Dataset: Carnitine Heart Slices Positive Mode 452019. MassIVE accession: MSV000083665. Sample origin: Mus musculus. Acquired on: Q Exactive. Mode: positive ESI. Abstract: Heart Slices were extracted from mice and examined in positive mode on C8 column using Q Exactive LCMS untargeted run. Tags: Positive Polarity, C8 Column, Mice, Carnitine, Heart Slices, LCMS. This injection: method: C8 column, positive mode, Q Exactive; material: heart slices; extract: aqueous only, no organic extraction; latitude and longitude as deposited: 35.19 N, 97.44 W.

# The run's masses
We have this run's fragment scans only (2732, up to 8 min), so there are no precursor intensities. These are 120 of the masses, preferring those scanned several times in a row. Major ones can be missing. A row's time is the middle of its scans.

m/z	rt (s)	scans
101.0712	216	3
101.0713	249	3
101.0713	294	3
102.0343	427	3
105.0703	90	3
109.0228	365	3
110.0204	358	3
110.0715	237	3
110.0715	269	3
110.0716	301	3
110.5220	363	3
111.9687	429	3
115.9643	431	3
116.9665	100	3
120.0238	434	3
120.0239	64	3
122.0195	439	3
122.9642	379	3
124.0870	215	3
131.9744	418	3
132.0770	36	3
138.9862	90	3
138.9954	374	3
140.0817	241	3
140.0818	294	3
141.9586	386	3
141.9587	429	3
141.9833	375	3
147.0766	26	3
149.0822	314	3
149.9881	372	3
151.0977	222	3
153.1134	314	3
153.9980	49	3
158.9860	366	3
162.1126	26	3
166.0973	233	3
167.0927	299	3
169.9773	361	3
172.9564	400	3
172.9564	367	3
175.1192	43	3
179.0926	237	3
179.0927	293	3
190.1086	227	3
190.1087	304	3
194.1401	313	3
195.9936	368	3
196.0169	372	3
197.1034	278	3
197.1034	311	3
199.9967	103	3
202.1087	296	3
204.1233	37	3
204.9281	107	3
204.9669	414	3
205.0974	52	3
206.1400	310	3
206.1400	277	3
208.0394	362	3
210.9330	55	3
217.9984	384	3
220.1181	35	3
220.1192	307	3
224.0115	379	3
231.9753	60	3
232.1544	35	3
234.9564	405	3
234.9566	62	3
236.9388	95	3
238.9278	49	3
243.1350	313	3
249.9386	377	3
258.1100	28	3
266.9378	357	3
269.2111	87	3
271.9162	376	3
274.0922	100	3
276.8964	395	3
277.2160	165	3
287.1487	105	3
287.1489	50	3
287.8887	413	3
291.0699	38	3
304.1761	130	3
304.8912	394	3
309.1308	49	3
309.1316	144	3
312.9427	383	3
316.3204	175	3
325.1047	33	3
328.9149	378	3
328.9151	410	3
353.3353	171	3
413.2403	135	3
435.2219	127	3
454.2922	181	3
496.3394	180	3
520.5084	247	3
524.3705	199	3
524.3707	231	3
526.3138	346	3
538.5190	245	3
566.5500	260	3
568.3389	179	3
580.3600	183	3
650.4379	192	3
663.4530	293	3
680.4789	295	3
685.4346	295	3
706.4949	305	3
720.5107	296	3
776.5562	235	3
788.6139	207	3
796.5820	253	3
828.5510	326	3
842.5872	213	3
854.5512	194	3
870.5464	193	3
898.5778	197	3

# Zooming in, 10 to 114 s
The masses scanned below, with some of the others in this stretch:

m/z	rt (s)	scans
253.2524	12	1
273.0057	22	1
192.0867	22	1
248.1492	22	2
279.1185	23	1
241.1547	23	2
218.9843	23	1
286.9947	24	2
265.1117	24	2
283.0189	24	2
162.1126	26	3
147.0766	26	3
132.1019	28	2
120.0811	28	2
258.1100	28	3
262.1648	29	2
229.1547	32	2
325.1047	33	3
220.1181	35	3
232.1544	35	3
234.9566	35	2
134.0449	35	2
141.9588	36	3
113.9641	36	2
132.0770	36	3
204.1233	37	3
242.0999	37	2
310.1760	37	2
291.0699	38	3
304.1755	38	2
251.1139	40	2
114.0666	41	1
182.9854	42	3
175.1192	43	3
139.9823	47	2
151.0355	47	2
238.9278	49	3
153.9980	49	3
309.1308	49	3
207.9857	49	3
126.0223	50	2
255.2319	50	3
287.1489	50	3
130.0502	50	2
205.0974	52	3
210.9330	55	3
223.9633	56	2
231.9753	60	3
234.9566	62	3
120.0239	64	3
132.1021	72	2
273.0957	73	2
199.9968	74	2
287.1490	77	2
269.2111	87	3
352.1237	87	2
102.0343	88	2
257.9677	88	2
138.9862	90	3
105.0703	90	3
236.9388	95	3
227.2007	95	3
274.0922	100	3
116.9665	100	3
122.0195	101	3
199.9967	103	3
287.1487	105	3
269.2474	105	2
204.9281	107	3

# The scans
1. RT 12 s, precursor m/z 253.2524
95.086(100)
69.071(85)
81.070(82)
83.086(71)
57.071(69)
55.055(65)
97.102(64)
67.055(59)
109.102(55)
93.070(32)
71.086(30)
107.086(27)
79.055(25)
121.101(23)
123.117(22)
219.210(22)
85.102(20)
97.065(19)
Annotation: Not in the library, but it fragments like FA 16:1 offset by -1.9793 = +CH2 -O. (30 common, 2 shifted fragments) Formula C17H32O, [M+H]+.
Annotated peaks:
  55.055 C4H7+
  57.071 C4H9+
  67.055 C5H7+
  69.071 C5H9+
  71.086 C5H11+
  79.055 C6H7+
  81.070 C6H9+
  83.086 C6H11+
  85.102 C6H13+
  93.070 C7H9+
  95.086 C7H11+
  97.065 C6H9O+
  97.102 C7H13+
  107.086 C8H11+
  109.102 C8H13+
  121.101 C9H13+
  123.117 C9H15+

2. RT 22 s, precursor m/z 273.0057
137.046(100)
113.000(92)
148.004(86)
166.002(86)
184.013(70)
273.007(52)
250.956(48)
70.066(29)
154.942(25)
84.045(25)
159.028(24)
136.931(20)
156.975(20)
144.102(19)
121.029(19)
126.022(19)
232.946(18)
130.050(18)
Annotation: Fragments with one fitting formula: 70.066 C4H8N+.

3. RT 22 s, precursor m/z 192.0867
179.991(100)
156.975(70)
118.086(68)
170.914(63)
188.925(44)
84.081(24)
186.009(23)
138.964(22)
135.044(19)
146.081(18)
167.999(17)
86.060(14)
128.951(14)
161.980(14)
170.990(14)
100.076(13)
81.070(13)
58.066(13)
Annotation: Composition C7H14NO5+; not identified further. This scan alone may not settle the call. Some main peaks are unassigned, so the spectrum may be mixed.

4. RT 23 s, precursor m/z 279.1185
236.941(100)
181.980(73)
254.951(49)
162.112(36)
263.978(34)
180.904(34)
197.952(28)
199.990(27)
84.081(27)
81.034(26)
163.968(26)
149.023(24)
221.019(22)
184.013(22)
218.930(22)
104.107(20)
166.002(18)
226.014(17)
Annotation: Fragments with one fitting formula: 104.107 C5H14NO+, 84.081 C5H10N+, 81.034 C5H5O+.

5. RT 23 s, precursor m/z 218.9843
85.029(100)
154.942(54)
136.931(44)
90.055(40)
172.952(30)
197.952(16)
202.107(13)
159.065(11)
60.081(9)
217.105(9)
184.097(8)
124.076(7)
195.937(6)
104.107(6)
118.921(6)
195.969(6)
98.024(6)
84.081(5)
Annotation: Reads as inorganic or metal-containing ion. This scan alone may not settle the call.

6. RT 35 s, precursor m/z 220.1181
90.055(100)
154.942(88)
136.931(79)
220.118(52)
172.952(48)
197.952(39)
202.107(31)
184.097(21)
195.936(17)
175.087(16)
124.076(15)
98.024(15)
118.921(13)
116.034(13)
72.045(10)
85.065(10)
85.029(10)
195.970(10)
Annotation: Likely pantothenic acid, CC(C)(CO)C(O)C(=O)NCCC(=O)O (C9H17NO5, [M+H]+). Some main peaks are unassigned, so the spectrum may be mixed.

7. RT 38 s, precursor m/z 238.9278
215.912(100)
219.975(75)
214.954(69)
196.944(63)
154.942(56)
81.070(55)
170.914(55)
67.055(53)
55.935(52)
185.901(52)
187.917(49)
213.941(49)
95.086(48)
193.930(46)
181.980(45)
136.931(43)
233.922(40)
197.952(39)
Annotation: Reads as inorganic or metal-containing ion.

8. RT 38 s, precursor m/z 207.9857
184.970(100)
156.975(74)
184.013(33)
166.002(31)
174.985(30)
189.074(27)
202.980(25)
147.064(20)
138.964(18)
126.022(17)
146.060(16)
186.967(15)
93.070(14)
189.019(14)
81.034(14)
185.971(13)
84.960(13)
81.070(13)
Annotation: Reads as inorganic or metal-containing ion. This scan alone may not settle the call.

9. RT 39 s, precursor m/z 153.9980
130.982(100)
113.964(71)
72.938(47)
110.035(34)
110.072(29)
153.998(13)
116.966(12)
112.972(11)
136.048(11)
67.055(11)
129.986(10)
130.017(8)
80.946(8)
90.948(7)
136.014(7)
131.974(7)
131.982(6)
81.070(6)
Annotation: Reads as inorganic or metal-containing ion. This scan alone may not settle the call.

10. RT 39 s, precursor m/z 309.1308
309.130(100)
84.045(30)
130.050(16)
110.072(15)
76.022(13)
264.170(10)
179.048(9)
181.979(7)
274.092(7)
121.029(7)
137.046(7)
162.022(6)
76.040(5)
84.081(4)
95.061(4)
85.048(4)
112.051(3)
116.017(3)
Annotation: Fragments with one fitting formula: 130.050 C5H8NO3+, 112.051 C4H6N3O+, 110.072 C5H8N3+, 95.061 C5H7N2+, 84.081 C5H10N+, 84.045 C4H6NO+, 76.040 C2H6NO2+.

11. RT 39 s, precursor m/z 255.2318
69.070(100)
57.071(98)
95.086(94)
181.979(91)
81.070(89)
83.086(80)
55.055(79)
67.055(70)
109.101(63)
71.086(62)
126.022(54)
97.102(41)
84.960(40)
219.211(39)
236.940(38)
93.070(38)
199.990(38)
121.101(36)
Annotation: Precursor loses 2 H2O to 219.211. Fragments with one fitting formula: 109.101 C8H13+, 97.102 C7H13+, 95.086 C7H11+, 83.086 C6H11+, 81.070 C6H9+, 71.086 C5H11+, 69.070 C5H9+, 67.055 C5H7+, 57.071 C4H9+, 55.055 C4H7+.

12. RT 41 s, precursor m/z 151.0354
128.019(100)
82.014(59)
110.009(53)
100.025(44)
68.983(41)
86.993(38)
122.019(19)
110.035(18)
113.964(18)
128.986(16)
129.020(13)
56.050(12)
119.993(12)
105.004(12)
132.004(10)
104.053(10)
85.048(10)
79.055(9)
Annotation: Precursor loses CH5N to 119.993. Fragments with one fitting formula: 79.055 C6H7+.

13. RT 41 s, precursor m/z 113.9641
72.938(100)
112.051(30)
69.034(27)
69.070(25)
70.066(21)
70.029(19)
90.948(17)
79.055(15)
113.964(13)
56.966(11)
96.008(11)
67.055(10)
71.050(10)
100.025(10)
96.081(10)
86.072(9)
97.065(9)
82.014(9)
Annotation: Likely iron adduct ion: FeC2H4NO+. This scan alone may not settle the call.

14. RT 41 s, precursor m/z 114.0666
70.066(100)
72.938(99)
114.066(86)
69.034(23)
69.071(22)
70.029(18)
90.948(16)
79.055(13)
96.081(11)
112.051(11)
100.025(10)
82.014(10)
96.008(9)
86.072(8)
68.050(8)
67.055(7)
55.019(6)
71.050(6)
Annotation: Best ion formula, uncertain: C4H8N3O+. This scan alone may not settle the call.

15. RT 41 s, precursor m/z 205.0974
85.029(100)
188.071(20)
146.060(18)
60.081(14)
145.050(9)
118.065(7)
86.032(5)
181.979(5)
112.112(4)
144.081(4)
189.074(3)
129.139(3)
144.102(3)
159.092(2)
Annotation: Likely Tryptophan, NC(Cc1c[nH]c2ccccc12)C(=O)O (C11H12N2O2, [M+H]+). Likely class: Indoles and derivatives.
Annotated peaks:
  85.029 C4H5O2+
  118.065 C8H8N+
  146.060 C9H8NO+
  188.071 C11H10NO2+
Possible structures for C11H12N2O2 [M+H]+ (probability):
  Tryptophan, NC(Cc1c[nH]c2ccccc12)C(=O)O 0.81
  none of these 0.19

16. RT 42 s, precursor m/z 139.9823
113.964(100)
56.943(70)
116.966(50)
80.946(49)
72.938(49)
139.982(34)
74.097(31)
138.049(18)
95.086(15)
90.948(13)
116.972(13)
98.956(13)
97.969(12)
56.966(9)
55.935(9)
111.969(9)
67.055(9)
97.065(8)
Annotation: Reads as inorganic or metal-containing ion.

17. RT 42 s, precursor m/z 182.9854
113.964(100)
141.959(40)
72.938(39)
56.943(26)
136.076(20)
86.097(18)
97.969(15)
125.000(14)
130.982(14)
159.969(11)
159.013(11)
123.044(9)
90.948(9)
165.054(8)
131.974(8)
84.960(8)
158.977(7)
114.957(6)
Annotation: Reads as inorganic or metal-containing ion.

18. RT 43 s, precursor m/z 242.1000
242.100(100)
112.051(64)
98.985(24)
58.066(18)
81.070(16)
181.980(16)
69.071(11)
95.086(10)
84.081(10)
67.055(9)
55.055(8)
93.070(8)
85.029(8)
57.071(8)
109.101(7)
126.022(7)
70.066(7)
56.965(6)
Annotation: Appears at about the same time as scan 6, and the two masses fit one molecule, C9H17NO5, as [M+H]+ there and [M+Na]+ here. So this ion is probably C9H17NNaO5+.
Annotated peaks:
  55.055 C4H7+
  57.071 C4H9+
  58.066 C3H8N+
  67.055 C5H7+
  69.071 C5H9+
  70.066 C4H8N+
  81.070 C6H9+
  84.081 C5H10N+
  85.029 C4H5O2+
  93.070 C7H9+
  95.086 C7H11+
  109.101 C8H13+
  242.100 precursor

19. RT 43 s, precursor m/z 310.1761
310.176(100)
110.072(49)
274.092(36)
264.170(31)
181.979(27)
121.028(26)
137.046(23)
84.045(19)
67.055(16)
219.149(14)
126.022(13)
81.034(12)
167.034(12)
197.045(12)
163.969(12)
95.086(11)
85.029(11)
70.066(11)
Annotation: Best ion formula, uncertain: C15H24N3O4+.
Annotated peaks:
  67.055 C5H7+
  70.066 C4H8N+
  81.034 C5H5O+
  84.045 C4H6NO+
  85.029 C4H5O2+
  95.086 C7H11+
  110.072 C5H8N3+
  121.028 C7H5O2+
  167.034 C8H7O4+
  219.149 C13H19N2O+
  264.170 C14H22N3O2+
  310.176 precursor

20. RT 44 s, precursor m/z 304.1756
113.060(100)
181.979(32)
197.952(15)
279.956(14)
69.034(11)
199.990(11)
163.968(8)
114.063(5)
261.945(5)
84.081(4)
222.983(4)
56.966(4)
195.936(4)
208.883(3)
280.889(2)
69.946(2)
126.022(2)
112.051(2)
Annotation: Likely C=C(C)C(=O)OCCOCCOCCOC(=O)C(=C)C (C14H22O6, [M+NH4]+).
Annotated peaks:
  69.034 C4H5O+
  113.060 C6H9O2+
Possible structures for C14H22O6 [M+NH4]+ (probability):
  C=C(C)C(=O)OCCOCCOCCOC(=O)C(=C)C 0.71
  none of these 0.29

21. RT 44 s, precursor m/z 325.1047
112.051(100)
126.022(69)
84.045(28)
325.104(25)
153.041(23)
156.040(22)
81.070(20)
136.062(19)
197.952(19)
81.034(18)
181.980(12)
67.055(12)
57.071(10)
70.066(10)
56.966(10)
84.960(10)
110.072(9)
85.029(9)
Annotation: Best ion formula, uncertain: C14H22KO6+. Another ion of the same compound would help confirm this.

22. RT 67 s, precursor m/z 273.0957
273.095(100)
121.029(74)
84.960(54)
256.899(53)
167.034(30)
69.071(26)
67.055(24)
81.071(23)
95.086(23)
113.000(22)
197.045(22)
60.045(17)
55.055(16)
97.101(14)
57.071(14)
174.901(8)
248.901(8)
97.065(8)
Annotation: Best ion formula, uncertain: C11H14N4NaO3+. Another ion of the same compound would help confirm this.
Annotated peaks:
  55.055 C4H7+
  57.071 C4H9+
  60.045 C2H6NO+
  67.055 C5H7+
  69.071 C5H9+
  81.071 C6H9+
  95.086 C7H11+
  97.065 C6H9O+
  97.101 C7H13+
  121.029 C7H5O2+
  167.034 C7H4N4Na+
  197.045 C8H6N4NaO+
  273.095 precursor

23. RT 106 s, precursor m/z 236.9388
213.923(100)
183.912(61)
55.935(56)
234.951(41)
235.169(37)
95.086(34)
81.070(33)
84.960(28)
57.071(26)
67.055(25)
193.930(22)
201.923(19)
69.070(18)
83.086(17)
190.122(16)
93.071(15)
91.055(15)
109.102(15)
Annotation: Reads as inorganic or metal-containing ion. This scan alone may not settle the call.

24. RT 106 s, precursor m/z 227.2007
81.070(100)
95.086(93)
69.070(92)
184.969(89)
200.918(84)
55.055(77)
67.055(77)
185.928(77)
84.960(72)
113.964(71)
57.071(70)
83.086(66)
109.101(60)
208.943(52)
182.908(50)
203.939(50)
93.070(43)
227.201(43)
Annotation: Fragments with one fitting formula: 109.101 C8H13+, 95.086 C7H11+, 83.086 C6H11+, 81.070 C6H9+, 69.070 C5H9+, 67.055 C5H7+, 57.071 C4H9+, 55.055 C4H7+.

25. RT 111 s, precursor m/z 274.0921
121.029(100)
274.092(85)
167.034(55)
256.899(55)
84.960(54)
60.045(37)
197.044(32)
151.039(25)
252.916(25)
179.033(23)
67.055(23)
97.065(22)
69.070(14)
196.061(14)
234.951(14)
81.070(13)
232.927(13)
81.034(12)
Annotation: Tentatively 5-N-Acetyl-2-deoxy-2,3-didehydro-neuraminic acid, CC(=O)NC1C(O)C=C(C(=O)O)OC1C(O)C(O)CO or a related isomer (C11H17NO8, [M+H-H2O]+).
Annotated peaks:
  60.045 C2H6NO+
  67.055 C5H7+
  69.070 C5H9+
  81.034 C5H5O+
  81.070 C6H9+
  97.065 C6H9O+
  121.029 C7H5O2+
  151.039 C8H7O3+
  167.034 C8H7O4+
  196.061 C9H10NO4+
  197.044 C9H9O5+
  274.092 precursor
Possible structures (probability):
  5-N-Acetyl-2-deoxy-2,3-didehydro-neuraminic acid, CC(=O)NC1C(O)C=C(C(=O)O)OC1C(O)C(O)CO as [M+H-H2O]+ 0.41
  N-acetylneuraminate, CC(=O)NC1C(O)CC(O)(C(=O)O)OC1C(O)C(O)CO as [M+H-2H2O]+ 0.24
  CC(=O)NC1C2CC(O)(OC1C(O)C(O)CO)C(=O)O2 as [M+H-H2O]+ 0.07
  none of these 0.28

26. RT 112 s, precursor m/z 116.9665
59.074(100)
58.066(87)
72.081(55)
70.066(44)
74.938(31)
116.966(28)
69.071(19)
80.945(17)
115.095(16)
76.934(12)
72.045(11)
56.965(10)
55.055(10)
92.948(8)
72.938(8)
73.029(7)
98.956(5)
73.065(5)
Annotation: Precursor loses 2 H2O to 80.945.

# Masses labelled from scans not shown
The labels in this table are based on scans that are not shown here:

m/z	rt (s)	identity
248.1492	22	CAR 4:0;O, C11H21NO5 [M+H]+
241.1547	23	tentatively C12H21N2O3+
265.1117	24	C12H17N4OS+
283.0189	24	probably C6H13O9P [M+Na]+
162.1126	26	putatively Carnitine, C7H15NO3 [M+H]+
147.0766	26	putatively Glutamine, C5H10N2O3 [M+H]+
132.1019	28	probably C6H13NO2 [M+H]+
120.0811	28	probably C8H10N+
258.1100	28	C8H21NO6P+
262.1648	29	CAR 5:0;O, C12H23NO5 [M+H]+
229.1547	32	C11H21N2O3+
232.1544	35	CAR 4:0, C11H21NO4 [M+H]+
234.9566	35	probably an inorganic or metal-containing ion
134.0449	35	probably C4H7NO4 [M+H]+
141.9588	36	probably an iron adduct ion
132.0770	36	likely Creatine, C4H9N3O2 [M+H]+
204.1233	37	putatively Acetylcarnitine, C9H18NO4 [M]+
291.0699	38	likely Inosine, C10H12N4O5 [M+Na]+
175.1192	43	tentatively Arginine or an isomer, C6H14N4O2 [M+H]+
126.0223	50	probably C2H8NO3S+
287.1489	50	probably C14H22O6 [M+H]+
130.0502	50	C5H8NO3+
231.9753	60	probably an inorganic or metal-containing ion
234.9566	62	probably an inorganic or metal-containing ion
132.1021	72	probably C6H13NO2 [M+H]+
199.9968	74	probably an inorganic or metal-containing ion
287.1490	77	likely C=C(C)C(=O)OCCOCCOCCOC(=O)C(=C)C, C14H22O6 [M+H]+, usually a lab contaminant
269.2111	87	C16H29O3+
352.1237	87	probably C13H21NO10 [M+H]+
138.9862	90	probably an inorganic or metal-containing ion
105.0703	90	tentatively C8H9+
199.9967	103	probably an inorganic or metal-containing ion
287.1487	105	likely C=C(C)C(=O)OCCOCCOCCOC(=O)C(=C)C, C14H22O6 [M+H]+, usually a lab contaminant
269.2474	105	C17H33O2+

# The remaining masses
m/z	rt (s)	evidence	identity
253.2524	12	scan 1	probably C17H32O [M+H]+
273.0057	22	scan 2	unassigned
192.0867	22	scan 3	probably C7H14NO5+ (the spectrum may be mixed)
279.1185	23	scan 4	unassigned
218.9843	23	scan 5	probably an inorganic or metal-containing ion
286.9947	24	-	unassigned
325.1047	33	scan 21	tentatively C14H22KO6+
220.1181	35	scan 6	likely pantothenic acid, C9H17NO5 [M+H]+ (the spectrum may be mixed)
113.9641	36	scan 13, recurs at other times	probably an iron adduct ion (perhaps background, or a peak's tail)
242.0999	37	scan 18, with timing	probably [M+Na]+ of the molecule that gives 220.1181 (likely pantothenic acid)
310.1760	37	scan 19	tentatively C15H24N3O4+
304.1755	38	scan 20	likely C=C(C)C(=O)OCCOCCOCCOC(=O)C(=C)C, C14H22O6 [M+NH4]+, usually a lab contaminant
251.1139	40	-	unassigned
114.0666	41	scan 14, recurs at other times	tentatively C4H8N3O+ (perhaps background, or a peak's tail)
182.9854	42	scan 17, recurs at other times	probably an inorganic or metal-containing ion (perhaps background, or a peak's tail)
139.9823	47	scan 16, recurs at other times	probably an inorganic or metal-containing ion (perhaps background, or a peak's tail)
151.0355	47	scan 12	unassigned
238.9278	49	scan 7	probably an inorganic or metal-containing ion
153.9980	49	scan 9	probably an inorganic or metal-containing ion
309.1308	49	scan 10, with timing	probably [M+Na]+ of the molecule that gives 287.1489 (C14H22O6)
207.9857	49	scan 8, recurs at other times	probably an inorganic or metal-containing ion (perhaps background, or a peak's tail)
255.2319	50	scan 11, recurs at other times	unassigned (perhaps background, or a peak's tail)
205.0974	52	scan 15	likely Tryptophan, C11H12N2O2 [M+H]+
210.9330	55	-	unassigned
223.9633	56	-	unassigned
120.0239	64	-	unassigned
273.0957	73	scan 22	tentatively C11H14N4NaO3+
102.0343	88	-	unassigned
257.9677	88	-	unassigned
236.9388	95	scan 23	probably an inorganic or metal-containing ion
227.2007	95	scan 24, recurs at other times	unassigned (perhaps background, or a peak's tail)
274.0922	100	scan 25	tentatively 5-N-Acetyl-2-deoxy-2,3-didehydro-neuraminic acid or an isomer, C11H17NO8 [M+H-H2O]+
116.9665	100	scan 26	unassigned
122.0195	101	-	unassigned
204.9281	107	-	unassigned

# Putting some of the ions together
- At 35 s, 2 masses probably come from one molecule, likely pantothenic acid (C9H17NO5): 220.1181 [M+H]+ and 242.0999 [M+Na]+.
- At 50 s, 2 masses probably come from one molecule, C14H22O6: 287.1489 [M+H]+ and 309.1308 [M+Na]+.